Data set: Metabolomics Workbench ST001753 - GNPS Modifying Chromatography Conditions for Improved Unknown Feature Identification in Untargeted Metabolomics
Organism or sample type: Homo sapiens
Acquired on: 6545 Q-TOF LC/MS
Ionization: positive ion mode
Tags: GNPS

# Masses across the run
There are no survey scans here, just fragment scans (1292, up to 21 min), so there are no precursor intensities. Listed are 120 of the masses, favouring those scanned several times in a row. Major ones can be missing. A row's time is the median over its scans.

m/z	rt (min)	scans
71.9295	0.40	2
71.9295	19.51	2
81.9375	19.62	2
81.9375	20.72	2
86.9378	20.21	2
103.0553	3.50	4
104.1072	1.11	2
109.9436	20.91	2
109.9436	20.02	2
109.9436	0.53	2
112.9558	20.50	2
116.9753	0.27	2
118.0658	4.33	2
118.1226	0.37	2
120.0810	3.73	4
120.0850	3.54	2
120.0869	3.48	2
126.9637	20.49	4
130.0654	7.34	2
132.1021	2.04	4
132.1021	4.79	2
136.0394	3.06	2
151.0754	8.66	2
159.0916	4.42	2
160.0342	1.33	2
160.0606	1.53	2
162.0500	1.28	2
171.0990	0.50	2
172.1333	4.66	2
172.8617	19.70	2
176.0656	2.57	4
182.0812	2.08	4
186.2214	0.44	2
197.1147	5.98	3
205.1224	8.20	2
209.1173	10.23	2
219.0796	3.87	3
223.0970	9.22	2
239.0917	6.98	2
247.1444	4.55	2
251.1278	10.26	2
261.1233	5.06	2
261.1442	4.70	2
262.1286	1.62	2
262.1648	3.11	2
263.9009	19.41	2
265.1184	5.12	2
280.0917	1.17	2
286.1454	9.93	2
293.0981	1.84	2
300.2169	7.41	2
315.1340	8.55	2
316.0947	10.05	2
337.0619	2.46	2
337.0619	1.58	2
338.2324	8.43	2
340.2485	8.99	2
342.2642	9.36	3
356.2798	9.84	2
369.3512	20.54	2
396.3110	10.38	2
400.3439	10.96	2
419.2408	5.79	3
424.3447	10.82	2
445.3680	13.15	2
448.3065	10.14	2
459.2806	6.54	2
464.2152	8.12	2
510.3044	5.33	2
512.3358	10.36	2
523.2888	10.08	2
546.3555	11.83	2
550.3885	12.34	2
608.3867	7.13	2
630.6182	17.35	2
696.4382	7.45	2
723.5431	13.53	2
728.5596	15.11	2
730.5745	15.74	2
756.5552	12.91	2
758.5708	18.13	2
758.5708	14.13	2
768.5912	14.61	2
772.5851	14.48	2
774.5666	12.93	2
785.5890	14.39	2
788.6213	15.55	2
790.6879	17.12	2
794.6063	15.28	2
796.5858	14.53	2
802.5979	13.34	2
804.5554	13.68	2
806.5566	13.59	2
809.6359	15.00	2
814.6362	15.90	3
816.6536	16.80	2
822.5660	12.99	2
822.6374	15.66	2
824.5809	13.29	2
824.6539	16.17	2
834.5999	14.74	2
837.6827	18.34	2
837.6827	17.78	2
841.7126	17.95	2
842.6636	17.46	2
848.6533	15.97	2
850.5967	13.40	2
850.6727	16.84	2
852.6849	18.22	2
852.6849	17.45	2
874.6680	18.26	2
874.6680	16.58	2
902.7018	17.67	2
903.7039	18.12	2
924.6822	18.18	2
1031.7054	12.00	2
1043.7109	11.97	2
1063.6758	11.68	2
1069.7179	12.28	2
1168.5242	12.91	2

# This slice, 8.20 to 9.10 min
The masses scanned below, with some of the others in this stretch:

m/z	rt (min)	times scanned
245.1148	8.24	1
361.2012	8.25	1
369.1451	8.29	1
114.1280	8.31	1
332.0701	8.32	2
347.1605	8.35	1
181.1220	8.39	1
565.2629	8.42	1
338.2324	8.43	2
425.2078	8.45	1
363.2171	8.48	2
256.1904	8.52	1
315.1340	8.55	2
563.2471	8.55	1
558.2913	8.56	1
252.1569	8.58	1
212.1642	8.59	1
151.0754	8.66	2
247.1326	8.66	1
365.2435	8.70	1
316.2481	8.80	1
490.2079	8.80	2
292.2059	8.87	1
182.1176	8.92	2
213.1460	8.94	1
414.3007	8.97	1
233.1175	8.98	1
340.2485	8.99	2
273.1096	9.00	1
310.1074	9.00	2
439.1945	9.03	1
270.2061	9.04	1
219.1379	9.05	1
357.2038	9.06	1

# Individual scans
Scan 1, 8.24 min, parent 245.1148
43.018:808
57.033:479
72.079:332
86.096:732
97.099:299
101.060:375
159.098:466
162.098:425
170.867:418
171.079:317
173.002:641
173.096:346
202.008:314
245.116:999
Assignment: Fragments with one fitting formula: 101.060 C5H9O2+, 86.096 C5H12N+, 57.033 C3H5O+, 43.018 C2H3O+. Often a marker: 86.096 (leucine or isoleucine immonium); isomers are possible.

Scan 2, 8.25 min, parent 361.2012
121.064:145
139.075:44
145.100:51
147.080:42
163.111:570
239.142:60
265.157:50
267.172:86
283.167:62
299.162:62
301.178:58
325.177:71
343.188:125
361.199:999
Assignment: Putatively Cortisone (C21H28O5, [M+H]+): CC12CCC(=O)C=C1CCC1C2C(=O)CC2(C)C1CCC2(O)C(=O)CO. (Steroids and steroid derivatives).
Peaks: 121.064 = C8H9O+ | 139.075 = C8H11O2+ | 147.080 = C10H11O+ | 163.111 = C11H15O+ | 239.142 = C17H19O+ | 265.157 = C19H21O+ | 283.167 = C19H23O2+ (loss of C2H6O3) | 299.162 = C19H23O3+ (loss of C2H6O2) | 301.178 = C19H25O3+ (loss of C2H4O2) | 343.188 = C21H27O4+ (loss of H2O) | 361.199 = precursor

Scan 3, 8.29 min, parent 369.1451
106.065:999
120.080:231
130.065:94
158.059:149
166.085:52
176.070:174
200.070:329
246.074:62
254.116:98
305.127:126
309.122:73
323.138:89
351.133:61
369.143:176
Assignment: C20H21N2O5+; most likely C20H20N2O5 as [M+H]+. No structure assigned. Confidence 0.99. Likely class: Carboxylic acids and derivatives.
Candidates for C20H20N2O5 [M+H]+, with the chance of each: O=C(O)CC(N=Cc1ccccc1)C(=O)NC(Cc1ccccc1)C(=O)O (in silico), p=13% | O=C(O)CC1NC(c2ccccc2)N(C(Cc2ccccc2)C(=O)O)C1=O (in silico), p=5% | something else, p=82%
Peaks: 106.065 = C7H8N+ | 120.080 = C8H10N+ | 130.065 = C9H8N+ | 158.059 = C10H8NO+ | 166.085 = C9H12NO2+ | 176.070 = C10H10NO2+ | 200.070 = C12H10NO2+ | 246.074 = C13H12NO4+ | 254.116 = C16H16NO2+ | 305.127 = C19H17N2O2+ (loss of CH2O2 + H2O) | 309.122 = C18H17N2O3+ (loss of C2H4O2) | 323.138 = C19H19N2O3+ (loss of CH2O2) | 351.133 = C20H19N2O4+ (loss of H2O) | 369.143 = precursor

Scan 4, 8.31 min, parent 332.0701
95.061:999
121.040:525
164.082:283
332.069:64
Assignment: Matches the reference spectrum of Piroxicam. Formula C15H13N3O4S, ion [M+H]+, structure CN1C(C(=O)Nc2ccccn2)=C(O)c2ccccc2S1(=O)=O. The spectrum does not separate it from COC(=O)Nc1nc2ccc(S(=O)(=O)c3ccccc3)cc2[nH]1. (Organoheterocyclic compounds / Benzothiazines).
Peaks: 95.061 = C5H7N2+ | 121.040 = C6H5N2O+ | 164.082 = C8H10N3O+ | 332.069 = precursor

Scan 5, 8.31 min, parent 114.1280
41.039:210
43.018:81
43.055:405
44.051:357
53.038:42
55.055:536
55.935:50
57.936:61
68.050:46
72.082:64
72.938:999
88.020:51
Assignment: The ion is C7H16N+.

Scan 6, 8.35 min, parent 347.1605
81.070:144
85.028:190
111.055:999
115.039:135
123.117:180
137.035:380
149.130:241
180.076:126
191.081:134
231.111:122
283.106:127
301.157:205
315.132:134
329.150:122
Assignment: C18H23N2O5+; most likely C18H22N2O5 as [M+H]+. No structure assigned. Confidence 0.78.
Peaks: 81.070 = C6H9+ | 85.028 = C4H5O2+ | 111.055 = C5H7N2O+ | 115.039 = C5H7O3+ | 123.117 = C9H15+ | 137.035 = C6H5N2O2+ | 191.081 = C10H11N2O2+ | 231.111 = C13H15N2O2+ | 283.106 = C16H15N2O3+ | 315.132 = C17H19N2O4+ (loss of CH4O) | 329.150 = C18H21N2O4+ (loss of H2O)

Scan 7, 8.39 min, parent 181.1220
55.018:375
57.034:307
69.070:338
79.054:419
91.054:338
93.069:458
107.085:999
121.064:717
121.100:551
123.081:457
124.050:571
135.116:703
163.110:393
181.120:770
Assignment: Precursor loses H2O to 163.110, CH2O2 to 135.116, C2H4O2 to 121.100. Fragments with one fitting formula: 135.116 C10H15+, 124.050 C5H6N3O+, 123.081 C8H11O+, 121.100 C9H13+, 107.085 C8H11+, 93.069 C7H9+, 91.054 C7H7+, 79.054 C6H7+, 69.070 C5H9+, 57.034 C3H5O+, 55.018 C3H3O+. Often a marker: 91.054 (benzyl or tropylium); isomers are possible.

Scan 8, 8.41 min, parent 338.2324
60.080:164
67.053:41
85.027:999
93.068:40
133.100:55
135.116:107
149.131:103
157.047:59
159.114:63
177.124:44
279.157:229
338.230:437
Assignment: Tentative composition C17H33NNaO4+. Another ion of the same compound would help confirm this.

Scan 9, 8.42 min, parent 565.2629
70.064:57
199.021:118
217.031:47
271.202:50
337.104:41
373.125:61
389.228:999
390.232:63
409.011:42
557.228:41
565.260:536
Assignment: The ion is C27H42NaO11+. Confidence 0.90.
Peaks: 199.021 = C6H8NaO6+ | 217.031 = C6H10NaO7+ | 271.202 = C17H28NaO+ | 373.125 = C18H22NaO7+ | 389.228 = C21H34NaO5+ | 565.260 = precursor

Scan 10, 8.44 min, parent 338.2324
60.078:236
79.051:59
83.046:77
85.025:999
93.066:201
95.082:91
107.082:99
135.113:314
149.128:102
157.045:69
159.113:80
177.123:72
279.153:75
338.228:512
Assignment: Tentatively the lipid CAR 10:0 (C17H33NO4, [M+Na]+). Another ion of the same compound would help confirm this. Confidence 0.58.
Peaks: 83.046 = C3H8NaO+ | 85.025 = C2H6NaO2+ | 338.228 = precursor

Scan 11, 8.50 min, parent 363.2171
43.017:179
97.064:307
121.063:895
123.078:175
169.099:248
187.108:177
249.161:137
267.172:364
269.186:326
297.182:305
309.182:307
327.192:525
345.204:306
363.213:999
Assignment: Precursor loses H2O to 345.204. Fragments with one fitting formula: 43.017 C2H3O+.

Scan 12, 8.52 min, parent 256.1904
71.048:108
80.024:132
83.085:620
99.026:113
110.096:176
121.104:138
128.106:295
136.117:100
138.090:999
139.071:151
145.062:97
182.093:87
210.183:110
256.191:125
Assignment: C14H26NO3+; most likely C14H25NO3 as [M+H]+. No structure assigned.

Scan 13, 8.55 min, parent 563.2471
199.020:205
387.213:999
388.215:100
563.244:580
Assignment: C27H40NaO11+; most likely C27H40O11 as [M+Na]+. No structure assigned. Confidence 0.97.
Candidates for C27H40O11 [M+Na]+, with the chance of each: Tetrahydroaldosterone-3-glucuronide, CC12CCC(OC3OC(C(=O)O)C(O)C(O)C3O)CC1CCC1C2C2CC3(C(O)O2)C(C(=O)CO)CCC13, p=16% | CC12CCC(O)CC1CCC1C2C(=O)CC2(C)C1CCC2(O)C(=O)COC1OC(C(=O)O)C(O)C(O)C1O, p=12% | something else, p=72%
Peaks: 199.020 = C6H8NaO6+ | 387.213 = C21H32NaO5+ | 563.244 = precursor

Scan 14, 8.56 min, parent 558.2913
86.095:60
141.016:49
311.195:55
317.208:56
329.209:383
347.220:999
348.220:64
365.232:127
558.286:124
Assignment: Appears at about the same time as scan 13, and the two masses fit one molecule, C27H40O11, as [M+Na]+ there and [M+NH4]+ here. That would make the ion C27H44NO11+.
Peaks: 329.209 = C21H29O3+ | 347.220 = C21H31O4+ | 365.232 = C21H33O5+ | 558.286 = precursor

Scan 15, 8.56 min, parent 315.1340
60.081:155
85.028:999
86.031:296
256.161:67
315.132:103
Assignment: The ion is C17H19N2O4+. Confidence 0.96.
Peaks: 60.081 = C3H10N+ | 85.028 = C4H5O2+ | 315.132 = precursor

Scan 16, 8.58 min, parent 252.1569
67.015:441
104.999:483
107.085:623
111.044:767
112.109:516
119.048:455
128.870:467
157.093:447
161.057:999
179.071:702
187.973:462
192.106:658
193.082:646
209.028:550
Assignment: Precursor loses C3H9N to 193.082.

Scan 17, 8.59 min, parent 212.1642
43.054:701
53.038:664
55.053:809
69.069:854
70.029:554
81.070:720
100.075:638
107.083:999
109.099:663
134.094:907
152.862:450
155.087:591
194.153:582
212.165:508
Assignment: Tentative composition C12H22NO2+.

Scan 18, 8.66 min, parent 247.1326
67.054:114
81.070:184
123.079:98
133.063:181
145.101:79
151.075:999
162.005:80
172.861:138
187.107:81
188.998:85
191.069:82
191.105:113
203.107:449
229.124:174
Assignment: The ion is C15H19O3+. Confidence 1.00.
Peaks: 67.054 = C5H7+ | 81.070 = C6H9+ | 145.101 = C11H13+ | 151.075 = C9H11O2+ (loss of C6H8O) | 203.107 = C13H15O2+ (loss of C2H4O)

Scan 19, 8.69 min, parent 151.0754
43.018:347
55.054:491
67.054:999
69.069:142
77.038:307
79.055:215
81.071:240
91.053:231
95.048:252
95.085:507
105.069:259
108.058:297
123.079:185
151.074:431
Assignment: The ion is C9H11O2+. Confidence 1.00.
Peaks: 43.018 = C2H3O+ | 55.054 = C4H7+ (loss of C5H4O2) | 67.054 = C5H7+ (loss of C4H4O2) | 77.038 = C6H5+ (loss of C3H6O2) | 79.055 = C6H7+ (loss of C3H4O2) | 81.071 = C6H9+ (loss of C3H2O2) | 95.048 = C6H7O+ (loss of C3H4O) | 95.085 = C7H11+ (loss of C2O2) | 105.069 = C8H9+ (loss of CH2O2) | 108.058 = C7H8O+• | 151.074 = precursor

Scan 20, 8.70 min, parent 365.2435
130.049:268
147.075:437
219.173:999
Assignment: C20H33N2O4+; most likely C20H32N2O4 as [M+H]+. No structure assigned. Confidence 0.99. Likely class: Carboxylic acids and derivatives.
Candidates for C20H32N2O4 [M+H]+, with the chance of each: CC(C)(C)c1cc(CNC(CCC(N)=O)C(=O)O)cc(C(C)(C)C)c1O (in silico), p=22% | something else, p=78%
Peaks: 130.049 = C5H8NO3+ | 219.173 = C15H23O+

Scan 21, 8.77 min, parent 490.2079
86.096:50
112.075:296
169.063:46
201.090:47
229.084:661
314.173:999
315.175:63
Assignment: C25H32NO9+; most likely C25H31NO9 as [M+H]+. No structure assigned. Confidence 0.89. Likely class: Organooxygen compounds.
Candidates for C25H31NO9 [M+H]+, with the chance of each: COc1cc(C=CC=CC=CC(=O)N2CCCCC2)ccc1OC1OC(C(=O)O)C(O)C(O)C1O (in silico), p=15% | something else, p=85%
Peaks: 86.096 = C5H12N+ | 112.075 = C6H10NO+ | 201.090 = C13H13O2+ | 229.084 = C14H13O3+ | 314.173 = C19H24NO3+

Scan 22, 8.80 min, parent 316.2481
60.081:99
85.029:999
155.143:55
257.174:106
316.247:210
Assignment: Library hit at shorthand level: CAR 10:0 | C17H33NO4 | [M+H]+. The spectrum gives chain length, not branching or attachment site. Belongs to acylcarnitine.
Peaks: 60.081 = C3H10N+ | 85.029 = C4H5O2+ | 155.143 = C10H19O+ | 257.174 = C14H25O4+ (loss of C3H9N) | 316.247 = precursor

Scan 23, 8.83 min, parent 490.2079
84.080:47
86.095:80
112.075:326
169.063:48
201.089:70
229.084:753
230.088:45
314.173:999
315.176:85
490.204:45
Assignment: C25H32NO9+; most likely C25H31NO9 as [M+H]+. No structure assigned. Confidence 0.89. Likely class: Organooxygen compounds.
Candidates for C25H31NO9 [M+H]+, with the chance of each: COc1cc(C=CC=CC=CC(=O)N2CCCCC2)ccc1OC1OC(C(=O)O)C(O)C(O)C1O (in silico), p=15% | something else, p=85%
Peaks: 84.080 = C5H10N+ | 86.095 = C5H12N+ | 112.075 = C6H10NO+ | 229.084 = C14H13O3+ | 314.173 = C19H24NO3+ | 490.204 = precursor

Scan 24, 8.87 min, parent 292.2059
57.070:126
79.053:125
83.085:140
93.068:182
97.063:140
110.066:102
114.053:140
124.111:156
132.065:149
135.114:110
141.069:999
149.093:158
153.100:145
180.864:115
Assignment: Tentatively Terbinafine, CN(CC=CC#CC(C)(C)C)Cc1cccc2ccccc12 (C21H25N, [M+H]+). Confidence 0.58. Likely class: Naphthalenes.
Candidates for C21H25N [M+H]+, with the chance of each: Terbinafine, CN(CC=CC#CC(C)(C)C)Cc1cccc2ccccc12, p=58% | 7,7-dimethyl-N-(naphthalen-1-ylmethyl)oct-3-en-5-yn-2-amine, CC(C=CC#CC(C)(C)C)NCc1cccc2ccccc12, p=5% | CN(CC=CC#CC(C)(C)C)Cc1ccc2ccccc2c1, p=3% | something else, p=34%
Peaks: 57.070 = C4H9+ | 79.053 = C6H7+ | 83.085 = C6H11+ | 141.069 = C11H9+

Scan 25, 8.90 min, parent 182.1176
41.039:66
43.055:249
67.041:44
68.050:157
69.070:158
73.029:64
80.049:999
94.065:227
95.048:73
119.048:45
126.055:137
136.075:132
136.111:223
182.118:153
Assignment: Tentatively 4-methyl-2-(1h-pyrrol-1-yl)pentanoic acid, CC(C)CC(C(=O)O)n1cccc1 (C10H15NO2, [M+H]+). Confidence 0.68. Likely class: Carboxylic acids and derivatives.
Candidates for C10H15NO2 [M+H]+, with the chance of each: 4-methyl-2-(1h-pyrrol-1-yl)pentanoic acid, CC(C)CC(C(=O)O)n1cccc1, p=68% | 3-methyl-2-(pyrrol-1-ylmethyl)butanoic acid, CC(C)C(Cn1cccc1)C(=O)O, p=3% | something else, p=29%
Peaks: 41.039 = C3H5+ | 43.055 = C3H7+ | 68.050 = C4H6N+ | 69.070 = C5H9+ | 80.049 = C5H6N+ | 94.065 = C6H8N+ (loss of C4H8O2) | 95.048 = C6H7O+ (loss of C4H9NO) | 126.055 = C6H8NO2+ (loss of C4H8) | 136.075 = C8H10NO+ (loss of C2H6O) | 136.111 = C9H14N+ (loss of CH2O2) | 182.118 = precursor

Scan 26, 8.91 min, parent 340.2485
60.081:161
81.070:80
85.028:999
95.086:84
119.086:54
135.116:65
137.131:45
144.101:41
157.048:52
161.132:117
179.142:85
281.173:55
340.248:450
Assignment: Lipid: CAR 12:2 (C19H33NO4, [M+H]+). The chain is known only by its carbons and double bonds.
Peaks: 60.081 = C3H10N+ | 81.070 = C6H9+ | 85.028 = C4H5O2+ | 95.086 = C7H11+ | 119.086 = C9H11+ | 135.116 = C10H15+ | 144.101 = C7H14NO2+ | 161.132 = C12H17+ | 179.142 = C12H19O+ | 281.173 = C16H25O4+ (loss of C3H9N) | 340.248 = precursor

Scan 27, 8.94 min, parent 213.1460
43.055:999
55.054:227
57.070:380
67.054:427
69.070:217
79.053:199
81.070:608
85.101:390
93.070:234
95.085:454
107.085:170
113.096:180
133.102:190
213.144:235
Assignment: Fragments with one fitting formula: 107.085 C8H11+, 85.101 C6H13+, 79.053 C6H7+, 57.070 C4H9+, 43.055 C3H7+.

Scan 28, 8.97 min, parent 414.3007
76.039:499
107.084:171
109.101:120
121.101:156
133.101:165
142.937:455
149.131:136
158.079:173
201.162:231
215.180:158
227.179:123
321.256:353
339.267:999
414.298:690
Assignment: The ion is C26H40NO3+. Confidence 0.99. Likely class: Steroids and steroid derivatives.
Peaks: 76.039 = C2H6NO2+ | 107.084 = C8H11+ | 109.101 = C8H13+ | 121.101 = C9H13+ | 133.101 = C10H13+ | 215.180 = C16H23+ | 227.179 = C17H23+ | 321.256 = C24H33+ (loss of C2H7NO3) | 339.267 = C24H35O+ (loss of C2H5NO2) | 414.298 = precursor

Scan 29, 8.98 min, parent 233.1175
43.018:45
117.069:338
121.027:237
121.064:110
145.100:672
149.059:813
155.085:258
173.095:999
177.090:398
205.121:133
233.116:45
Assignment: The ion is C14H17O3+. Confidence 1.00.
Peaks: 43.018 = C2H3O+ | 117.069 = C9H9+ | 121.027 = C7H5O2+ | 121.064 = C8H9O+ | 145.100 = C11H13+ (loss of C3H4O3) | 149.059 = C9H9O2+ (loss of C5H8O) | 155.085 = C12H11+ (loss of C2H6O3) | 173.095 = C12H13O+ (loss of C2H4O2) | 177.090 = C11H13O2+ (loss of C3H4O) | 205.121 = C13H17O2+ (loss of CO) | 233.116 = precursor

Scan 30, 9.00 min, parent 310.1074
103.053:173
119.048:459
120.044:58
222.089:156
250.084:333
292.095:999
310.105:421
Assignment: [M+H]+ of C18H15NO4; a weak lead is O=C(O)CCc1nc(-c2ccc(O)cc2)c(-c2ccccc2)o1 or something close to it. Confidence 0.52. Likely class: Azoles.
Candidates for C18H15NO4 [M+H]+, with the chance of each: O=C(O)CCc1nc(-c2ccc(O)cc2)c(-c2ccccc2)o1, p=49% | O=C(O)CCc1nc(-c2ccccc2)c(-c2ccc(O)cc2)o1, p=11% | something else, p=40%
Peaks: 103.053 = C8H7+ | 119.048 = C8H7O+ | 120.044 = C7H6NO+ | 292.095 = C18H14NO3+ (loss of H2O) | 310.105 = precursor

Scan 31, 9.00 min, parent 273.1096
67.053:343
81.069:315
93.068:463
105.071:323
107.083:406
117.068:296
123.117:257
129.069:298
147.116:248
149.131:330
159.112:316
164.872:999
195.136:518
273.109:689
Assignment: Tentative composition C14H18NaO4+.

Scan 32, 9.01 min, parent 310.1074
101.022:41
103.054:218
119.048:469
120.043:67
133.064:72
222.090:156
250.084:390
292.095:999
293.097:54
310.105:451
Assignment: [M+H]+ of C18H15NO4; a weak lead is O=C(O)CCc1nc(-c2ccc(O)cc2)c(-c2ccccc2)o1 or something close to it. Confidence 0.52. Likely class: Azoles.
Candidates for C18H15NO4 [M+H]+, with the chance of each: O=C(O)CCc1nc(-c2ccc(O)cc2)c(-c2ccccc2)o1, p=49% | O=C(O)CCc1nc(-c2ccccc2)c(-c2ccc(O)cc2)o1, p=11% | something else, p=40%
Peaks: 101.022 = C4H5O3+ | 103.054 = C8H7+ | 133.064 = C9H9O+ | 222.090 = C15H12NO+ (loss of C3H4O3) | 292.095 = C18H14NO3+ (loss of H2O) | 310.105 = precursor

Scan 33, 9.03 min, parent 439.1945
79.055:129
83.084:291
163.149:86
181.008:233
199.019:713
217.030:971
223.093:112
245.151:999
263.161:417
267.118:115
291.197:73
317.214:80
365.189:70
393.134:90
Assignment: Precursor loses C6H8O6 to 263.161. Fragments with one fitting formula: 79.055 C6H7+.

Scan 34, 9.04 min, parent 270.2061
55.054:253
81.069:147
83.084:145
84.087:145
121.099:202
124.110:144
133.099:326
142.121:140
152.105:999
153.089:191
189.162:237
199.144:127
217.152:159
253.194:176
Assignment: Tentative composition C15H28NO3+. Much of the strong signal is not assigned to this ion.

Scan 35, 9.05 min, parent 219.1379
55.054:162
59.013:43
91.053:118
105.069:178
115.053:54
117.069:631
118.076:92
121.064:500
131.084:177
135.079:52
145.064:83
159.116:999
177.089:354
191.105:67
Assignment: The ion is C14H19O2+. Confidence 1.00.
Peaks: 55.054 = C4H7+ | 59.013 = C2H3O2+ | 91.053 = C7H7+ | 105.069 = C8H9+ | 117.069 = C9H9+ | 121.064 = C8H9O+ (loss of C6H10O) | 131.084 = C10H11+ (loss of C4H8O2) | 145.064 = C10H9O+ (loss of C4H10O)

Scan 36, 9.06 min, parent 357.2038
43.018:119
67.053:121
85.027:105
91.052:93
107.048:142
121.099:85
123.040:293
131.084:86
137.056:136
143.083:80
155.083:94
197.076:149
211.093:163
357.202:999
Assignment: C20H30NaO4+; most likely C20H30O4 as [M+Na]+. No structure assigned.

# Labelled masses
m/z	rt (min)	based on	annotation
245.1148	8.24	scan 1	not assigned
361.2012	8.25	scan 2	putatively Cortisone, C21H28O5 [M+H]+
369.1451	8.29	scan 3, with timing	probably C20H20N2O5 [M+H]+, though it may just be [M+Na]+ of the molecule that gives 347.1605 (C18H22N2O5)
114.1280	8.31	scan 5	probably C7H16N+
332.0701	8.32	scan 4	putatively Piroxicam or an isomer, C15H13N3O4S [M+H]+
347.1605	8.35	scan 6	probably C18H22N2O5 [M+H]+
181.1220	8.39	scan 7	not assigned
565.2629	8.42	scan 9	C27H42NaO11+
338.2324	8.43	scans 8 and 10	tentatively CAR 10:0, C17H33NO4 [M+Na]+
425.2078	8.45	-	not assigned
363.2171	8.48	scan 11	not assigned
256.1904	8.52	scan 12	probably C14H25NO3 [M+H]+
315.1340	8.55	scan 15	C17H19N2O4+
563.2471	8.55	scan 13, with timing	probably [M+Na]+ of the molecule that gives 558.2913 (C27H40O11)
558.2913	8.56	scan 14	probably C27H40O11 [M+NH4]+
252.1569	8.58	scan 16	not assigned
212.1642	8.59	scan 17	tentatively C12H22NO2+
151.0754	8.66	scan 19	C9H11O2+
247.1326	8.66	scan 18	C15H19O3+
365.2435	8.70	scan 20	probably C20H32N2O4 [M+H]+
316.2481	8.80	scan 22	putatively CAR 10:0, C17H33NO4 [M+H]+
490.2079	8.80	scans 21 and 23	probably C25H31NO9 [M+H]+
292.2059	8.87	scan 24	tentatively Terbinafine, C21H25N [M+H]+
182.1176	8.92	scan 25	tentatively 4-methyl-2-(1h-pyrrol-1-yl)pentanoic acid, C10H15NO2 [M+H]+
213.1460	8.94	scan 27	not assigned
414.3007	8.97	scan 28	C26H40NO3+
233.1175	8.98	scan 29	C14H17O3+
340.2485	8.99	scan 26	CAR 12:2, C19H33NO4 [M+H]+
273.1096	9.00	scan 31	tentatively C14H18NaO4+
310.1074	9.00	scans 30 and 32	tentatively O=C(O)CCc1nc(-c2ccc(O)cc2)c(-c2ccccc2)o1 or an isomer, C18H15NO4 [M+H]+
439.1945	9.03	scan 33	not assigned
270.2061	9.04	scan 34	tentatively C15H28NO3+ (the spectrum may be mixed)
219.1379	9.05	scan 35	C14H19O2+
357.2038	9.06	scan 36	probably C20H30O4 [M+Na]+

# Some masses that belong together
- At 8.56 min, 2 masses probably come from one molecule, C27H40O11: 558.2913 [M+NH4]+ and 563.2471 [M+Na]+.